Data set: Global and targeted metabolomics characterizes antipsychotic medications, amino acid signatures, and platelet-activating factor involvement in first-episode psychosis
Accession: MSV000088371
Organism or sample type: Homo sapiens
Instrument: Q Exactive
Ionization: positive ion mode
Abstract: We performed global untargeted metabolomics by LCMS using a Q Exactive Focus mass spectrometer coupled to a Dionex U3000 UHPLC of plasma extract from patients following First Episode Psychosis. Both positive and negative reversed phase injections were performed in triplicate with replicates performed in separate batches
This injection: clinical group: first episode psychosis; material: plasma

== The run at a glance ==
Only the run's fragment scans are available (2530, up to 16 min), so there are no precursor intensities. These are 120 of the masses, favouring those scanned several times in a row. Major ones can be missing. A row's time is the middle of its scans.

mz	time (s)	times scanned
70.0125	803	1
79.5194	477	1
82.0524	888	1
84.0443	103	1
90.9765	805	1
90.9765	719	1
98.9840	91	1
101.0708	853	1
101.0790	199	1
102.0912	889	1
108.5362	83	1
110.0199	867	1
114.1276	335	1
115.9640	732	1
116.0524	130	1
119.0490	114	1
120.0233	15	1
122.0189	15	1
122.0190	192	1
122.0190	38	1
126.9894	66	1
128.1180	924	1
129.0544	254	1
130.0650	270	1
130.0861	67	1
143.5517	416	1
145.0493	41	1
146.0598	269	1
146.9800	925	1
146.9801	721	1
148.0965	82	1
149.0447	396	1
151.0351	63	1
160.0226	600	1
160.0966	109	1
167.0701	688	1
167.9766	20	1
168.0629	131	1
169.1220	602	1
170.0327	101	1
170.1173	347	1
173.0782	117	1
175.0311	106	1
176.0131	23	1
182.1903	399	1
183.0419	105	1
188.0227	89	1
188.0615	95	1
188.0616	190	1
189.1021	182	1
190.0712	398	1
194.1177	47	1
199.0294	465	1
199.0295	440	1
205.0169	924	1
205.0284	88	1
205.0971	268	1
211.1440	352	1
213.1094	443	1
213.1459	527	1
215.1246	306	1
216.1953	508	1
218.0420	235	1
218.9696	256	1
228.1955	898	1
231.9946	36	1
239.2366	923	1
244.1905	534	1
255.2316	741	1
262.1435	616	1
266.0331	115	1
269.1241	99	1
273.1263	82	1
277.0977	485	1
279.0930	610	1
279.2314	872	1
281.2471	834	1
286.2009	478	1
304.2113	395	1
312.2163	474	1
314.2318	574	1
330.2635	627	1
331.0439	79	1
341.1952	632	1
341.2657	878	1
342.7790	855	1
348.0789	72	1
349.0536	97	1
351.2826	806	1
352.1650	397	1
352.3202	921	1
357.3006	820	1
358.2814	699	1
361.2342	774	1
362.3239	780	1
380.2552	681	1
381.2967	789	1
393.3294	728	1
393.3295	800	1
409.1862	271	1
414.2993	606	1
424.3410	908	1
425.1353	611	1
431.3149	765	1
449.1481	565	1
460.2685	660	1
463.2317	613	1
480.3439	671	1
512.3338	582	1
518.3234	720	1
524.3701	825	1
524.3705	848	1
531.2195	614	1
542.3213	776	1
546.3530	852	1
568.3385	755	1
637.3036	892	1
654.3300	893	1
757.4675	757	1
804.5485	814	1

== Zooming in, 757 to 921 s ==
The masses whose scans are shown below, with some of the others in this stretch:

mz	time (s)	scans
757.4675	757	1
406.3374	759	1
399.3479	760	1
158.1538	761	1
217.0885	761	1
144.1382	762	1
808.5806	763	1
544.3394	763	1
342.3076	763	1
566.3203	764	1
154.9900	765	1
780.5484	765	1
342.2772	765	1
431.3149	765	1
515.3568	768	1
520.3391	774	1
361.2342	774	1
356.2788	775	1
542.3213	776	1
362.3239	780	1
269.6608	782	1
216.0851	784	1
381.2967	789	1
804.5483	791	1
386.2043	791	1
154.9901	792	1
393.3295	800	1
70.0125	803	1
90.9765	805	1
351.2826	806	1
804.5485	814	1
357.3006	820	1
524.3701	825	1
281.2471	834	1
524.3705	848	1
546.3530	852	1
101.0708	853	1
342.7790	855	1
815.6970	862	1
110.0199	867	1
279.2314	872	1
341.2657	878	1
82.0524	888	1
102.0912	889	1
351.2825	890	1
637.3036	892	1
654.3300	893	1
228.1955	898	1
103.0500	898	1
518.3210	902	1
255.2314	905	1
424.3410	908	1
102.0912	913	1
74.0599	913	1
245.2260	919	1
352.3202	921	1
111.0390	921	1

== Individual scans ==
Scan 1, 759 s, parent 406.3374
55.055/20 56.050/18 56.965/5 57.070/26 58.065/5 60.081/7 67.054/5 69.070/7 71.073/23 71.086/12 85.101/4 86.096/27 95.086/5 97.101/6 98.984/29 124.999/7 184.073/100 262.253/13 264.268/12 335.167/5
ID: Low-mass fragments fit 97.101 C7H13+, 86.096 C5H12N+, 71.086 C5H11+, 69.070 C5H9+, 60.081 C3H10N+, 58.065 C3H8N+, 57.070 C4H9+, 56.050 C3H6N+, 55.055 C4H7+. Formula: undetermined. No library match.

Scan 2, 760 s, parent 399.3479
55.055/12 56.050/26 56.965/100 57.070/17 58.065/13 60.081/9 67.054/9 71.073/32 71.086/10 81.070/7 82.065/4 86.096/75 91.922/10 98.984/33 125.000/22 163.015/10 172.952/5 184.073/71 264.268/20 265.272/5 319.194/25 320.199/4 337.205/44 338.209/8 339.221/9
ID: Low-mass fragments fit 86.096 C5H12N+, 81.070 C6H9+, 71.086 C5H11+, 67.054 C5H7+, 60.081 C3H10N+, 58.065 C3H8N+, 57.070 C4H9+, 56.050 C3H6N+, 55.055 C4H7+. Formula: undetermined. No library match.

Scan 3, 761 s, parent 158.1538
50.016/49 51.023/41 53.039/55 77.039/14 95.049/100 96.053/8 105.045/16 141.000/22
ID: Formula: undetermined. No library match.

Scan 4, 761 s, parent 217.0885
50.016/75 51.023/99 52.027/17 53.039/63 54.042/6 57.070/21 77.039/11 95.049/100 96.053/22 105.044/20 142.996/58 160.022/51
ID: Low-mass fragments fit 95.049 C6H7O+, 57.070 C4H9+, 53.039 C4H5+, 51.023 C4H3+. Candidate ion formulas, none certain: C10H17O3S+ 0.25. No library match.

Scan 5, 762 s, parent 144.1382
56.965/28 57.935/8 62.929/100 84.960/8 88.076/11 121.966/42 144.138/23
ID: Composition C8H18NO+; not identified further. A better scan would help confirm this. Much of the strong signal is not assigned to this ion.

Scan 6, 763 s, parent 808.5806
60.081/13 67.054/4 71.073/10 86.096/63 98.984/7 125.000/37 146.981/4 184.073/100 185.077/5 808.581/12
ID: Best ion formula, uncertain: C44H84NNaO8P+. Estimated probability 0.52.
Fragment ions:
- 808.581: C44H84NNaO8P+ (precursor)
- 146.981: C2H5NaO4P+
- 86.096: C5H12N+
- 67.054: C5H7+
- 60.081: C3H10N+

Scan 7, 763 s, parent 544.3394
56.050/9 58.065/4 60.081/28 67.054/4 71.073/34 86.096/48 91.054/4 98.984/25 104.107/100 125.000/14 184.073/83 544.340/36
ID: Lipid: LPC 20:4 (C28H50NO7P, [M+H]+).
Fragment ions:
- 544.340: C28H51NO7P+ (precursor)
- 184.073: C5H15NO4P+
- 125.000: C2H6O4P+
- 104.107: C5H14NO+
- 98.984: H4O4P+
- 91.054: C7H7+
- 86.096: C5H12N+
- 67.054: C5H7+
- 60.081: C3H10N+
- 58.065: C3H8N+
- 56.050: C3H6N+

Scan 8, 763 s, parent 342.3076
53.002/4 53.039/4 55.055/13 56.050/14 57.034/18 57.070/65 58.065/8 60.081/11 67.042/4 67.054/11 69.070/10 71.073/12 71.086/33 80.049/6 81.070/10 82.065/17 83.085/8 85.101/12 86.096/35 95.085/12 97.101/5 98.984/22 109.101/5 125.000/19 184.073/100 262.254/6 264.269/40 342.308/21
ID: Low-mass fragments fit 109.101 C8H13+, 95.085 C7H11+, 86.096 C5H12N+, 85.101 C6H13+, 83.085 C6H11+, 82.065 C5H8N+, 81.070 C6H9+, 80.049 C5H6N+, 71.086 C5H11+, 69.070 C5H9+, 67.054 C5H7+, 60.081 C3H10N+, 58.065 C3H8N+, 57.070 C4H9+, 57.034 C3H5O+, 56.050 C3H6N+, 55.055 C4H7+. Formula: undetermined. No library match.

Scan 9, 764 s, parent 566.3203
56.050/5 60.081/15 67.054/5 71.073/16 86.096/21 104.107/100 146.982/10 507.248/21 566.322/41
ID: Elutes with scan 7, and together they fit one molecule, C28H50NO7P, as [M+H]+ there and [M+Na]+ here. That would make the ion C28H50NNaO7P+.
Fragment ions:
- 566.322: C28H50NNaO7P+ (precursor)
- 507.248: C25H41NaO7P+ (C3H9N lost)
- 146.982: C2H5NaO4P+
- 104.107: C5H14NO+
- 86.096: C5H12N+
- 67.054: C5H7+
- 60.081: C3H10N+
- 56.050: C3H6N+

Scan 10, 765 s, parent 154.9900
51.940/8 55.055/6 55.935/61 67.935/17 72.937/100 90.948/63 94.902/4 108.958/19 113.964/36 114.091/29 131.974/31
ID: Reads as inorganic or metal-containing ion. Estimated probability 0.80.

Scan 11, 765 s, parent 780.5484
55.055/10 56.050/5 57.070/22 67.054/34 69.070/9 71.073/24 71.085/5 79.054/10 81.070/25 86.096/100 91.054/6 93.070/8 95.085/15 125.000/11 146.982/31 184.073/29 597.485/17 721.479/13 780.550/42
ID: Likely the lipid PC 34:2 (C42H80NO8P, [M+Na]+). Another ion of the same compound would help confirm this. Estimated probability 0.85.
Fragment ions:
- 780.550: C42H80NNaO8P+ (precursor)
- 721.479: C39H71NaO8P+ (C3H9N lost)
- 146.982: C2H5NaO4P+
- 95.085: C7H11+
- 93.070: C7H9+
- 91.054: C7H7+
- 86.096: C5H12N+
- 81.070: C6H9+
- 79.054: C6H7+
- 71.085: C5H11+
- 69.070: C5H9+
- 67.054: C5H7+
- 57.070: C4H9+
- 56.050: C3H6N+
- 55.055: C4H7+

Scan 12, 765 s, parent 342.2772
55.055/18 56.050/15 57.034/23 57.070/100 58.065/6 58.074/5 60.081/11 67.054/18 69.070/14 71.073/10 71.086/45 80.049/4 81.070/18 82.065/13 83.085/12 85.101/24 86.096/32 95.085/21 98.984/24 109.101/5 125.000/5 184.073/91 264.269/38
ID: Low-mass fragments fit 95.085 C7H11+, 86.096 C5H12N+, 85.101 C6H13+, 83.085 C6H11+, 82.065 C5H8N+, 81.070 C6H9+, 71.086 C5H11+, 69.070 C5H9+, 67.054 C5H7+, 60.081 C3H10N+, 58.065 C3H8N+, 57.070 C4H9+, 57.034 C3H5O+, 56.050 C3H6N+, 55.055 C4H7+. Formula: undetermined. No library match.

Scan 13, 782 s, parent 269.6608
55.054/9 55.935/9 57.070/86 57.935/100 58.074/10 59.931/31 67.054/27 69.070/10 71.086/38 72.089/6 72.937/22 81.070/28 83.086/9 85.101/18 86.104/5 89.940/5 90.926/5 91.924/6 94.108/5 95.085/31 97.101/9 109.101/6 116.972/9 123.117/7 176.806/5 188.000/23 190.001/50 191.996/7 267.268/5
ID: Low-mass fragments fit 69.070 C5H9+, 67.054 C5H7+, 57.070 C4H9+, 55.054 C4H7+. Formula: undetermined. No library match.

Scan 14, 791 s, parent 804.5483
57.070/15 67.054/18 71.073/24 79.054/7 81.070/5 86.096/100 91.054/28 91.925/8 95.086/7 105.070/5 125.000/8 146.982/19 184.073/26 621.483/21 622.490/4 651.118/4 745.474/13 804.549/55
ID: Tentatively the lipid PC 36:4 (C44H80NO8P, [M+Na]+). This spectrum alone may not be enough to confirm it. Estimated probability 0.58.
Fragment ions:
- 804.549: C44H80NNaO8P+ (precursor)
- 745.474: C41H71NaO8P+ (C3H9N lost)
- 146.982: C2H5NaO4P+
- 105.070: C8H9+
- 95.086: C7H11+
- 91.054: C7H7+
- 86.096: C5H12N+
- 81.070: C6H9+
- 79.054: C6H7+
- 67.054: C5H7+
- 57.070: C4H9+

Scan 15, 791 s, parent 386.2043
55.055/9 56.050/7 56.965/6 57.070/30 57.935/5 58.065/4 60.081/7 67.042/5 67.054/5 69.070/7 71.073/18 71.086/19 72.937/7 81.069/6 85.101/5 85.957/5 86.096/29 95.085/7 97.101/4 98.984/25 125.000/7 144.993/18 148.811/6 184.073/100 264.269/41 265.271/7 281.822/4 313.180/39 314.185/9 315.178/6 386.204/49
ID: Low-mass fragments fit 95.085 C7H11+, 86.096 C5H12N+, 81.069 C6H9+, 71.086 C5H11+, 69.070 C5H9+, 60.081 C3H10N+, 57.070 C4H9+, 56.050 C3H6N+, 55.055 C4H7+. Formula: undetermined. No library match.

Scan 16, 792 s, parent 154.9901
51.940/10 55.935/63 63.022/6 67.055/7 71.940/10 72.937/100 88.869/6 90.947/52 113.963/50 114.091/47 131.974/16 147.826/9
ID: Reads as inorganic or metal-containing ion. Estimated probability 0.80.

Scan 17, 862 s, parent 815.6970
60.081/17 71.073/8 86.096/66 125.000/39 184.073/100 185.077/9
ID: Fragments are those of a sphingomyelin. Mass fits SM 42:1;O2, C47H95N2O6P, as [M+H]+.
Fragment ions:
- 184.073: C5H15NO4P+
- 125.000: C2H6O4P+
- 86.096: C5H12N+
- 60.081: C3H10N+

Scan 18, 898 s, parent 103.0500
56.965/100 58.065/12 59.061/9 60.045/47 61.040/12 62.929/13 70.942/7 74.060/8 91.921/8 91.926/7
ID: Likely formula C3H6N2O2 ([M+H]+, ion C3H7N2O2+). Much of the strong signal is not assigned to this ion.

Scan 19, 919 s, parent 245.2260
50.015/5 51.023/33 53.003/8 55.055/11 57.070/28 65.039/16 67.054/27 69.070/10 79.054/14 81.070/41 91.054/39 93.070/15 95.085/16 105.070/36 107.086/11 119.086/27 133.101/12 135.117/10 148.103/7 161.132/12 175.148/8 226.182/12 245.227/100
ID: Composition C18H29+; not identified further. Estimated probability 1.00.
Fragment ions:
- 245.227: C18H29+ (precursor)
- 175.148: C13H19+ (C5H10 lost)
- 161.132: C12H17+ (C6H12 lost)
- 135.117: C10H15+
- 133.101: C10H13+
- 119.086: C9H11+
- 107.086: C8H11+
- 105.070: C8H9+
- 95.085: C7H11+
- 93.070: C7H9+
- 91.054: C7H7+
- 81.070: C6H9+
- 79.054: C6H7+
- 69.070: C5H9+
- 67.054: C5H7+
- 65.039: C5H5+
- 57.070: C4H9+
- 55.055: C4H7+
- 51.023: C4H3+
- 50.015: C4H2+•

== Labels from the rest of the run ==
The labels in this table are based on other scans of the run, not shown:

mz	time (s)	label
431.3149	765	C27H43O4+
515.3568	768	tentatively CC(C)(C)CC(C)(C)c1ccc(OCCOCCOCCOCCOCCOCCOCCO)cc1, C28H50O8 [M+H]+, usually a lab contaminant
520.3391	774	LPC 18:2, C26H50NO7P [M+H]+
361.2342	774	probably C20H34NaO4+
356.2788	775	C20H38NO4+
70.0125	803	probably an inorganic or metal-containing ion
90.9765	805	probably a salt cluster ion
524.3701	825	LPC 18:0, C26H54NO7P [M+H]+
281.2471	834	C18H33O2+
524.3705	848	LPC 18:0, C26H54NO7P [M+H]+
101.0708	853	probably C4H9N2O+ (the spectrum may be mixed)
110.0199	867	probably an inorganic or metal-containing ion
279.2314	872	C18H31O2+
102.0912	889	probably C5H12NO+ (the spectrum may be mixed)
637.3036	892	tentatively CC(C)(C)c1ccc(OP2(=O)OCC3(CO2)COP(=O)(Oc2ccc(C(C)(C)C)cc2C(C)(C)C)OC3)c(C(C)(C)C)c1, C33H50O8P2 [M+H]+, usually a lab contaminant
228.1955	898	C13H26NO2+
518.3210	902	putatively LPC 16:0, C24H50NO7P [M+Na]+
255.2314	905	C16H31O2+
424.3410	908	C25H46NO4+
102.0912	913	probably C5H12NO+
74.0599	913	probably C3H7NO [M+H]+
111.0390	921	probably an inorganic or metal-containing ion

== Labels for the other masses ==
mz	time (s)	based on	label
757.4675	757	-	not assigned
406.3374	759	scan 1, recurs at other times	not assigned (perhaps background, or a peak's tail)
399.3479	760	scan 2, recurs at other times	not assigned (perhaps background, or a peak's tail)
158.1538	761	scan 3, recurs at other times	not assigned (perhaps background, or a peak's tail)
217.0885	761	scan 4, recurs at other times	not assigned (perhaps background, or a peak's tail)
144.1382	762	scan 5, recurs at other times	probably C8H18NO+ (the spectrum may be mixed) (perhaps background, or a peak's tail)
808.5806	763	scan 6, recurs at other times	tentatively C44H84NNaO8P+ (perhaps background, or a peak's tail)
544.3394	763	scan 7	LPC 20:4, C28H50NO7P [M+H]+
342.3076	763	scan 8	not assigned
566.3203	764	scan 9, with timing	probably [M+Na]+ of the molecule that gives 544.3394 (LPC 20:4)
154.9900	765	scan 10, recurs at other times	probably an inorganic or metal-containing ion (perhaps background, or a peak's tail)
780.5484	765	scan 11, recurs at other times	likely PC 34:2, C42H80NO8P [M+Na]+ (perhaps background, or a peak's tail)
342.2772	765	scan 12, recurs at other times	not assigned (perhaps background, or a peak's tail)
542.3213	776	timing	probably [M+Na]+ of the molecule that gives 520.3391 (LPC 18:2)
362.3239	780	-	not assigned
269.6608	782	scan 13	not assigned
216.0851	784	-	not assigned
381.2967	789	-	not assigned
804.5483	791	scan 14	tentatively PC 36:4, C44H80NO8P [M+Na]+
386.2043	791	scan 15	not assigned
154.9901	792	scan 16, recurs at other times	probably an inorganic or metal-containing ion (perhaps background, or a peak's tail)
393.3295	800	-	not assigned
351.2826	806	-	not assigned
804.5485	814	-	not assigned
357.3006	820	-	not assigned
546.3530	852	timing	probably [M+Na]+ of the molecule that gives 524.3705 (LPC 18:0)
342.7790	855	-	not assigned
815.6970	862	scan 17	SM 42:1;O2, C47H95N2O6P [M+H]+
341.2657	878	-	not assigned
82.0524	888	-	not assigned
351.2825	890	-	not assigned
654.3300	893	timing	probably [M+NH4]+ of the molecule that gives 637.3036 (C33H50O8P2), usually a lab contaminant
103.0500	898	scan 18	probably C3H6N2O2 [M+H]+ (the spectrum may be mixed)
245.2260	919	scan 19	C18H29+
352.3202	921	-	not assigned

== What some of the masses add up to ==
- At 763 s, 2 masses probably come from one molecule, LPC 20:4 (C28H50NO7P): 544.3394 [M+H]+ and 566.3203 [M+Na]+.
- At 774 s, 2 masses probably come from one molecule, LPC 18:2 (C26H50NO7P): 520.3391 [M+H]+ and 542.3213 [M+Na]+.
- At 848 s, 2 masses probably come from one molecule, LPC 18:0 (C26H54NO7P): 524.3705 [M+H]+ and 546.3530 [M+Na]+.
- At 892 s, 2 masses probably come from one molecule, tentatively CC(C)(C)c1ccc(OP2(=O)OCC3(CO2)COP(=O)(Oc2ccc(C(C)(C)C)cc2C(C)(C)C)OC3)c(C(C)(C)C)c1 (C33H50O8P2), usually a lab contaminant: 637.3036 [M+H]+ and 654.3300 [M+NH4]+.